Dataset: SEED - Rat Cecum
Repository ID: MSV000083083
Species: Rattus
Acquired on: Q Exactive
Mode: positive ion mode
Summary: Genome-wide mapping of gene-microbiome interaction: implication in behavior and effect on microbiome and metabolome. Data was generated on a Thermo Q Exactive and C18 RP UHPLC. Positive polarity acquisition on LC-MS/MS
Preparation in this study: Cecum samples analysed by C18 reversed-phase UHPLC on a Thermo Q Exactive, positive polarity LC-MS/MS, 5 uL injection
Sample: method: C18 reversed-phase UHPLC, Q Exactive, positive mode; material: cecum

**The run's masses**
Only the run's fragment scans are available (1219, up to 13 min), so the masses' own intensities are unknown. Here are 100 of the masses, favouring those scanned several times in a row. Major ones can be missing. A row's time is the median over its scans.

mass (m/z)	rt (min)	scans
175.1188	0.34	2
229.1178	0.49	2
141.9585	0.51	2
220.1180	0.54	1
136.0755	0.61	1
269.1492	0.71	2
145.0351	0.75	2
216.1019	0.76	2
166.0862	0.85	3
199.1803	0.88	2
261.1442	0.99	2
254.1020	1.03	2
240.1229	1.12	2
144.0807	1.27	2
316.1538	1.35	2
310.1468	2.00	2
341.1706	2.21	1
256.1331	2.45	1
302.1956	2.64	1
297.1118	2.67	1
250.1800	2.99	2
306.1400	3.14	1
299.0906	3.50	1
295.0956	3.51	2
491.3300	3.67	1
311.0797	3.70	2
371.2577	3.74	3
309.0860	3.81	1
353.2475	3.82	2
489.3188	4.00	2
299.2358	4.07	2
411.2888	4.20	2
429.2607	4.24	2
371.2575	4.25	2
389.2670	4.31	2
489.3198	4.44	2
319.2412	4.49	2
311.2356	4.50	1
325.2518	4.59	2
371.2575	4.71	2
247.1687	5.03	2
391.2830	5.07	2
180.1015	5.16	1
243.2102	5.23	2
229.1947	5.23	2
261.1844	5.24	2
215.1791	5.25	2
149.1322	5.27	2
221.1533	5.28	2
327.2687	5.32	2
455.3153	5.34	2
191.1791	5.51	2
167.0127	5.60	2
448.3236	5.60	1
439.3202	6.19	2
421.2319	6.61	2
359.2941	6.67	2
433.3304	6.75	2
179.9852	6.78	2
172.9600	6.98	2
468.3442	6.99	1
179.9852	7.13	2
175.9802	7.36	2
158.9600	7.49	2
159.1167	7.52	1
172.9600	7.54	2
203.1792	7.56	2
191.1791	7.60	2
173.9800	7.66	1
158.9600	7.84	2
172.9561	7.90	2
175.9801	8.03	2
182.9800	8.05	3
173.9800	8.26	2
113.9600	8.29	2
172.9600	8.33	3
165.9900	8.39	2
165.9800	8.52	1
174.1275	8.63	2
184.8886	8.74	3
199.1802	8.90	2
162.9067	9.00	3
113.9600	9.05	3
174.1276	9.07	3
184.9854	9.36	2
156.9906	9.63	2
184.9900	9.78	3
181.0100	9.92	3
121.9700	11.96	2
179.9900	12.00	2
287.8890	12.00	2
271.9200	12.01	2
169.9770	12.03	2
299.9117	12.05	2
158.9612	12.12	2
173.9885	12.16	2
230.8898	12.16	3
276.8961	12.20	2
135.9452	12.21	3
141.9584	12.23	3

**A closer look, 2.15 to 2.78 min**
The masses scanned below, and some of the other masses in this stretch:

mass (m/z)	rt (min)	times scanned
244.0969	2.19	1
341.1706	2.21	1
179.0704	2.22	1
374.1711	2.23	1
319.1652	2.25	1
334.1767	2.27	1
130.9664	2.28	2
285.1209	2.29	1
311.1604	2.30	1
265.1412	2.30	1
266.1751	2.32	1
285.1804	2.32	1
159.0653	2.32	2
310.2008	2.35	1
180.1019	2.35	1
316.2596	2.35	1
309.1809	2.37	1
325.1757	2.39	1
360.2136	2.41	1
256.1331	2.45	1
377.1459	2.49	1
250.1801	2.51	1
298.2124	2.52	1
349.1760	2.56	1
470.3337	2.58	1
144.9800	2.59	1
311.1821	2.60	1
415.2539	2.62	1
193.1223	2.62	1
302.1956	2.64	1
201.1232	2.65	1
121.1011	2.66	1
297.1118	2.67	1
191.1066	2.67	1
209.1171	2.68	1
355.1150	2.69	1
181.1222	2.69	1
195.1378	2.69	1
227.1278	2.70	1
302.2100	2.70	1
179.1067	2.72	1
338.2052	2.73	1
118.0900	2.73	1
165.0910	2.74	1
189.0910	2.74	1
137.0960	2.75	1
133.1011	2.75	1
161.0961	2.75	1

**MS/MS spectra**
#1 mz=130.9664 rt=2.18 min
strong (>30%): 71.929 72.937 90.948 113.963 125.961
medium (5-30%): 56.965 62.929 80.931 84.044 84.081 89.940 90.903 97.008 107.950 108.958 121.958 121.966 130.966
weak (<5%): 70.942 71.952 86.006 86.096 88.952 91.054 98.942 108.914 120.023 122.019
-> Reads as inorganic or metal-containing ion.

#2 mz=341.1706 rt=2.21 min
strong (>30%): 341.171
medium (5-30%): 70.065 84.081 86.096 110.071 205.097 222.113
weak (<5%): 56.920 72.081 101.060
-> Likely formula C16H24N2O6 ([M+H]+, ion C16H25N2O6+). A better scan would help confirm this.
Peak formulas, by exact mass:
70.065 C4H8N+
72.081 C4H10N+
84.081 C5H10N+
86.096 C5H12N+
101.060 C5H9O2+
205.097 C11H13N2O2+ (C5H12O4 lost)
341.171 C16H25N2O6+ (precursor)

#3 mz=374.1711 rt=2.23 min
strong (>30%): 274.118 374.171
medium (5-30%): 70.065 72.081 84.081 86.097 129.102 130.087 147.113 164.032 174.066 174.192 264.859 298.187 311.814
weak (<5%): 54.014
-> Best ion formula, uncertain: C19H24N3O5+. Another ion of the same compound would help confirm this.
Peak formulas, by exact mass:
70.065 C4H8N+
72.081 C4H10N+
84.081 C5H10N+
86.097 C5H12N+
129.102 C6H13N2O+
130.087 C6H12NO2+
147.113 C6H15N2O2+
174.066 C9H8N3O+
274.118 C14H16N3O3+ (C5H8O2 lost)
374.171 C19H24N3O5+ (precursor)

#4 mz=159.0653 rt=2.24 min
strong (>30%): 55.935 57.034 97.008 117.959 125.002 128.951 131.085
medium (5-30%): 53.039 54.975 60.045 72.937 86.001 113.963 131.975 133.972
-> Best ion formula, uncertain: C7H11O4+. A better scan would help confirm this.

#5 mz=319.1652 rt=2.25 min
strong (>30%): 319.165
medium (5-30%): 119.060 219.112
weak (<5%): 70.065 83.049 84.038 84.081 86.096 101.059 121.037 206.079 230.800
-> Best ion formula, uncertain: C17H23N2O4+.
Possible structures for C17H23N2O4 [M]+ (probability):
O=C(O)CCCCn1c[n+](CCCCC(=O)O)c2ccccc21 (in silico): 0.15
something else: 0.85
Peak formulas, by exact mass:
70.065 C4H8N+
83.049 C5H7O+
84.081 C5H10N+
86.096 C5H12N+
101.059 C5H9O2+
119.060 C7H7N2+
219.112 C12H15N2O2+ (C5H8O2 lost)
319.165 C17H23N2O4+ (precursor)

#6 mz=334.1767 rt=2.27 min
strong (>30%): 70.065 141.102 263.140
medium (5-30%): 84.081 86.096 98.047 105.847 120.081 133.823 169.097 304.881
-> Likely Ala-Pro-Phe, CC(N)C(=O)N1CCCC1C(=O)NC(Cc1ccccc1)C(=O)O or a close isomer (C17H23N3O4, [M+H]+). Likely class: Polypeptides.
Peak formulas, by exact mass:
70.065 C4H8N+
84.081 C5H10N+
86.096 C5H12N+
120.081 C8H10N+
141.102 C7H13N2O+ (C10H11NO3 lost)
169.097 C8H13N2O2+ (C9H11NO2 lost)
263.140 C14H19N2O3+ (C3H5NO lost)

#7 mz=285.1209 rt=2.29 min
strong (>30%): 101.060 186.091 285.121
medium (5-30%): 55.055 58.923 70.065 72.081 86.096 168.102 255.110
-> Likely formula C14H18N2O3 ([M+Na]+, ion C14H18N2NaO3+). A better scan would help confirm this.
Peak formulas, by exact mass:
55.055 C4H7+
70.065 C4H8N+
72.081 C4H10N+
86.096 C5H12N+ (C9H6NNaO3 lost)
101.060 C5H9O2+ (C9H9N2NaO lost)
168.102 C9H14NO2+ (C5H4NNaO lost)
186.091 C12H12NO+ (C2H6NNaO2 lost)
255.110 C13H16N2NaO2+ (CH2O lost)
285.121 C14H18N2NaO3+ (precursor)

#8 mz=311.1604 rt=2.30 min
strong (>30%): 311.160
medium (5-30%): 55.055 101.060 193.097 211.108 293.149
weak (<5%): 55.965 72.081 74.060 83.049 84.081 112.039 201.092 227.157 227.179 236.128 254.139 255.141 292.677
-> Best ion formula, uncertain: C15H23N2O5+.
Possible structures for C15H22N2O5 [M+H]+ (probability):
5-[[3-(4-carboxybutoxy)-2-pyridinyl]amino]pentanoic acid, O=C(O)CCCCNc1ncccc1OCCCCC(=O)O: 0.31
O=C(O)CCCCN(CCCCC(=O)O)c1ncccc1O (in silico): 0.03
something else: 0.66
Peak formulas, by exact mass:
55.055 C4H7+
72.081 C4H10N+
74.060 C3H8NO+
83.049 C5H7O+
84.081 C5H10N+
101.060 C5H9O2+
112.039 C5H6NO2+ (C10H17NO3 lost)
193.097 C10H13N2O2+ (C5H10O3 lost)
211.108 C10H15N2O3+ (C5H8O2 lost)
236.128 C13H18NO3+ (C2H5NO2 lost)
254.139 C13H20NO4+ (C2H3NO lost)
293.149 C15H21N2O4+ (H2O lost)
311.160 C15H23N2O5+ (precursor)

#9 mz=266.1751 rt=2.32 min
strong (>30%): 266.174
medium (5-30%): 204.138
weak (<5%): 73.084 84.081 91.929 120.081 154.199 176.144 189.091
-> Likely formula C15H23NO3 ([M+H]+, ion C15H24NO3+).
Peak formulas, by exact mass:
84.081 C5H10N+ (C10H14O3 lost)
120.081 C8H10N+ (C7H14O3 lost)
176.144 C12H18N+ (C3H6O3 lost)
189.091 C12H13O2+
204.138 C13H18NO+ (C2H6O2 lost)
266.174 C15H24NO3+ (precursor)

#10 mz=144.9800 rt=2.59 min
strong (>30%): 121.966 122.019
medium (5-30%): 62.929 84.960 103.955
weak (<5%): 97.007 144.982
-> Reads as inorganic or metal-containing ion.

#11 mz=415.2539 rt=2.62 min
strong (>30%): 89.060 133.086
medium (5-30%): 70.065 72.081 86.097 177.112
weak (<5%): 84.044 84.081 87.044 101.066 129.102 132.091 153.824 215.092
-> Fragments with one fitting formula: 133.086 C6H13O3+, 89.060 C4H9O2+, 86.097 C5H12N+, 72.081 C4H10N+, 70.065 C4H8N+. Often a marker: 133.086 (polyethylene glycol unit), 89.060 (polyethylene glycol unit), 86.097 (leucine or isoleucine immonium); isomers are possible. Tentative formulas, best first: C19H35N4O6+, score 0.22.

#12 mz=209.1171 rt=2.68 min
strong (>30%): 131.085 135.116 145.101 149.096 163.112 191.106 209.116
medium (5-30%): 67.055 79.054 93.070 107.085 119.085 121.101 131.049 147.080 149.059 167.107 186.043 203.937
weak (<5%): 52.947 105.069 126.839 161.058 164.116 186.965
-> [M+H-H2O]+ of C12H18O4; a weak lead is 12-hydroxyjasmonic acid, O=C(O)CC1CCC(=O)C1CC=CCCO or something close to it.
Possible structures for C12H18O4 [M+H-H2O]+ (probability):
12-hydroxyjasmonic acid, O=C(O)CC1CCC(=O)C1CC=CCCO: 0.22
4'-hydroxyjasmonic acid, CC(O)C=CCC1C(=O)CCC1CC(=O)O: 0.06
something else: 0.72
Peak formulas, by exact mass:
67.055 C5H7+ (C7H10O3 lost)
79.054 C6H7+ (C6H10O3 lost)
93.070 C7H9+ (C5H8O3 lost)
105.069 C8H9+ (C4H8O3 lost)
107.085 C8H11+ (C4H6O3 lost)
119.085 C9H11+ (C3H6O3 lost)
121.101 C9H13+ (C3H4O3 lost)
131.049 C9H7O+
131.085 C10H11+ (C2H6O3 lost)
135.116 C10H15+ (C2H2O3 lost)
145.101 C11H13+ (CH2O2 + H2O lost)
147.080 C10H11O+ (C2H6O2 lost)
149.059 C9H9O2+ (C3H8O lost)
149.096 C10H13O+ (C2H4O2 lost)
163.112 C11H15O+ (CH2O2 lost)
167.107 C10H15O2+ (C2H2O lost)
191.106 C12H15O2+ (H2O lost)
209.116 C12H17O3+ (precursor)

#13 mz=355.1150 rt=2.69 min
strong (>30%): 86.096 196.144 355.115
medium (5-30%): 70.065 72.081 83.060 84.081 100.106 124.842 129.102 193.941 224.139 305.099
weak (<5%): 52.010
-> Fragments with one fitting formula: 86.096 C5H12N+, 84.081 C5H10N+, 83.060 C4H7N2+, 72.081 C4H10N+, 70.065 C4H8N+. Often a marker: 86.096 (leucine or isoleucine immonium); isomers are possible.

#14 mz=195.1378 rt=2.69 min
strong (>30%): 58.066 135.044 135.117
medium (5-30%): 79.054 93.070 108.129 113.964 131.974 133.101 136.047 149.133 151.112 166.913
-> Likely formula C12H18O2 ([M+H]+, ion C12H19O2+).

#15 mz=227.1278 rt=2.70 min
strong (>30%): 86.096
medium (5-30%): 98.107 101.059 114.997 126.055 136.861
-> Fragments with one fitting formula: 101.059 C5H9O2+, 86.096 C5H12N+. Often a marker: 86.096 (leucine or isoleucine immonium); isomers are possible.

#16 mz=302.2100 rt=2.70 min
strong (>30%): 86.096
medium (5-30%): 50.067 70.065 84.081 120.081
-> Fragments with one fitting formula: 120.081 C8H10N+, 86.096 C5H12N+, 84.081 C5H10N+, 70.065 C4H8N+. Often a marker: 86.096 (leucine or isoleucine immonium); isomers are possible. Tentative formulas, best first: C19H28NO2+, score 0.47.

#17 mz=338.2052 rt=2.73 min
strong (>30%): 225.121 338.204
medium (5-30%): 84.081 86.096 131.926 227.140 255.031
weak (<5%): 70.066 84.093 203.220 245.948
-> Best ion formula, uncertain: C15H29N3NaO4+.
Peak formulas, by exact mass:
70.066 C4H8N+
84.081 C5H10N+
86.096 C5H12N+
225.121 C9H18N2NaO3+ (C6H11NO lost)
338.204 C15H29N3NaO4+ (precursor)

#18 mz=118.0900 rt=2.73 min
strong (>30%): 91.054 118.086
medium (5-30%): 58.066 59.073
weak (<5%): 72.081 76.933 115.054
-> Unknown.

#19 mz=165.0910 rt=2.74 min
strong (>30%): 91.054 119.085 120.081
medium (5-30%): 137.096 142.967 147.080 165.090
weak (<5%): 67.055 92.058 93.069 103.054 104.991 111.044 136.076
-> Neutral losses: H2O to 147.080, CO to 137.096, CH2O2 to 119.085. Fragments with one fitting formula: 137.096 C9H13O+, 120.081 C8H10N+, 119.085 C9H11+, 91.054 C7H7+. Often a marker: 120.081 (phenylalanine immonium), 91.054 (benzyl or tropylium); isomers are possible.

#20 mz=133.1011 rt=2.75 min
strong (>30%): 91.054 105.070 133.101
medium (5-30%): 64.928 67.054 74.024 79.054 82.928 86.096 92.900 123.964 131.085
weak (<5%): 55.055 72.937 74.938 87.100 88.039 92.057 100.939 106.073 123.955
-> Neutral losses: C2H4 to 105.070, C3H6 to 91.054. Fragments with one fitting formula: 131.085 C10H11+, 105.070 C8H9+, 91.054 C7H7+, 79.054 C6H7+, 67.054 C5H7+. Often a marker: 91.054 (benzyl or tropylium); isomers are possible.

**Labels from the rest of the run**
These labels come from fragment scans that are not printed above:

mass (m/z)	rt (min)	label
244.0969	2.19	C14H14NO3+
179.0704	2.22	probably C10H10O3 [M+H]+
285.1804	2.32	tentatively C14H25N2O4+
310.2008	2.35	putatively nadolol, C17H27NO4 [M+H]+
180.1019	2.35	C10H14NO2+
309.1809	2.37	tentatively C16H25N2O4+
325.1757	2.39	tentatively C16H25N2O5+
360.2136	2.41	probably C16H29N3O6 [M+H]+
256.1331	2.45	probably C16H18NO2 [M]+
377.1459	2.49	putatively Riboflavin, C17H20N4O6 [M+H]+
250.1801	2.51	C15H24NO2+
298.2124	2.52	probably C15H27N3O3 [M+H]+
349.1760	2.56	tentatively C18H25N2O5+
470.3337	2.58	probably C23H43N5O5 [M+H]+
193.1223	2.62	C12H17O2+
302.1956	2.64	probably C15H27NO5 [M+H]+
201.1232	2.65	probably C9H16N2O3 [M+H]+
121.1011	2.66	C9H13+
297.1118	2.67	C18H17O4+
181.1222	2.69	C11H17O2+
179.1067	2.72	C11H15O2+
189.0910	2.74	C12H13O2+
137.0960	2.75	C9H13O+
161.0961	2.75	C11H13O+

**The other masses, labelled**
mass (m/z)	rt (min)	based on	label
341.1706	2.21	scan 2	probably C16H24N2O6 [M+H]+
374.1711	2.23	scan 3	tentatively C19H24N3O5+
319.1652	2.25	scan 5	tentatively C17H23N2O4+
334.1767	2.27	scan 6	likely Ala-Pro-Phe or an isomer, C17H23N3O4 [M+H]+
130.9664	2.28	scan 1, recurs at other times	probably an inorganic or metal-containing ion (perhaps background, or a peak's tail)
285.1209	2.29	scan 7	probably C14H18N2O3 [M+Na]+
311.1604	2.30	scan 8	tentatively C15H23N2O5+
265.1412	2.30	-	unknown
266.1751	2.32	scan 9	probably C15H23NO3 [M+H]+
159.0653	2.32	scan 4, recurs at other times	tentatively C7H11O4+ (perhaps background, or a peak's tail)
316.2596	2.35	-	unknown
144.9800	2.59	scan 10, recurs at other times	probably an inorganic or metal-containing ion (perhaps background, or a peak's tail)
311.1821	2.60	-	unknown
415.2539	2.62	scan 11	unknown
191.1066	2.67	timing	probably [M+H-2H2O]+ of the molecule that gives 209.1171 (tentatively 12-hydroxyjasmonic acid or an isomer)
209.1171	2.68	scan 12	tentatively 12-hydroxyjasmonic acid or an isomer, C12H18O4 [M+H-H2O]+
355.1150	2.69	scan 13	unknown
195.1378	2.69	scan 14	probably C12H18O2 [M+H]+
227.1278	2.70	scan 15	unknown
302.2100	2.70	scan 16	unknown
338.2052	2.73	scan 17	tentatively C15H29N3NaO4+
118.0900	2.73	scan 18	unknown
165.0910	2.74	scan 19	unknown
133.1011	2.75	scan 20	unknown

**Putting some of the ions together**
- At 2.68 min, 2 masses probably come from one molecule, tentatively 12-hydroxyjasmonic acid or an isomer (C12H18O4): 209.1171 [M+H-H2O]+ and 191.1066 [M+H-2H2O]+.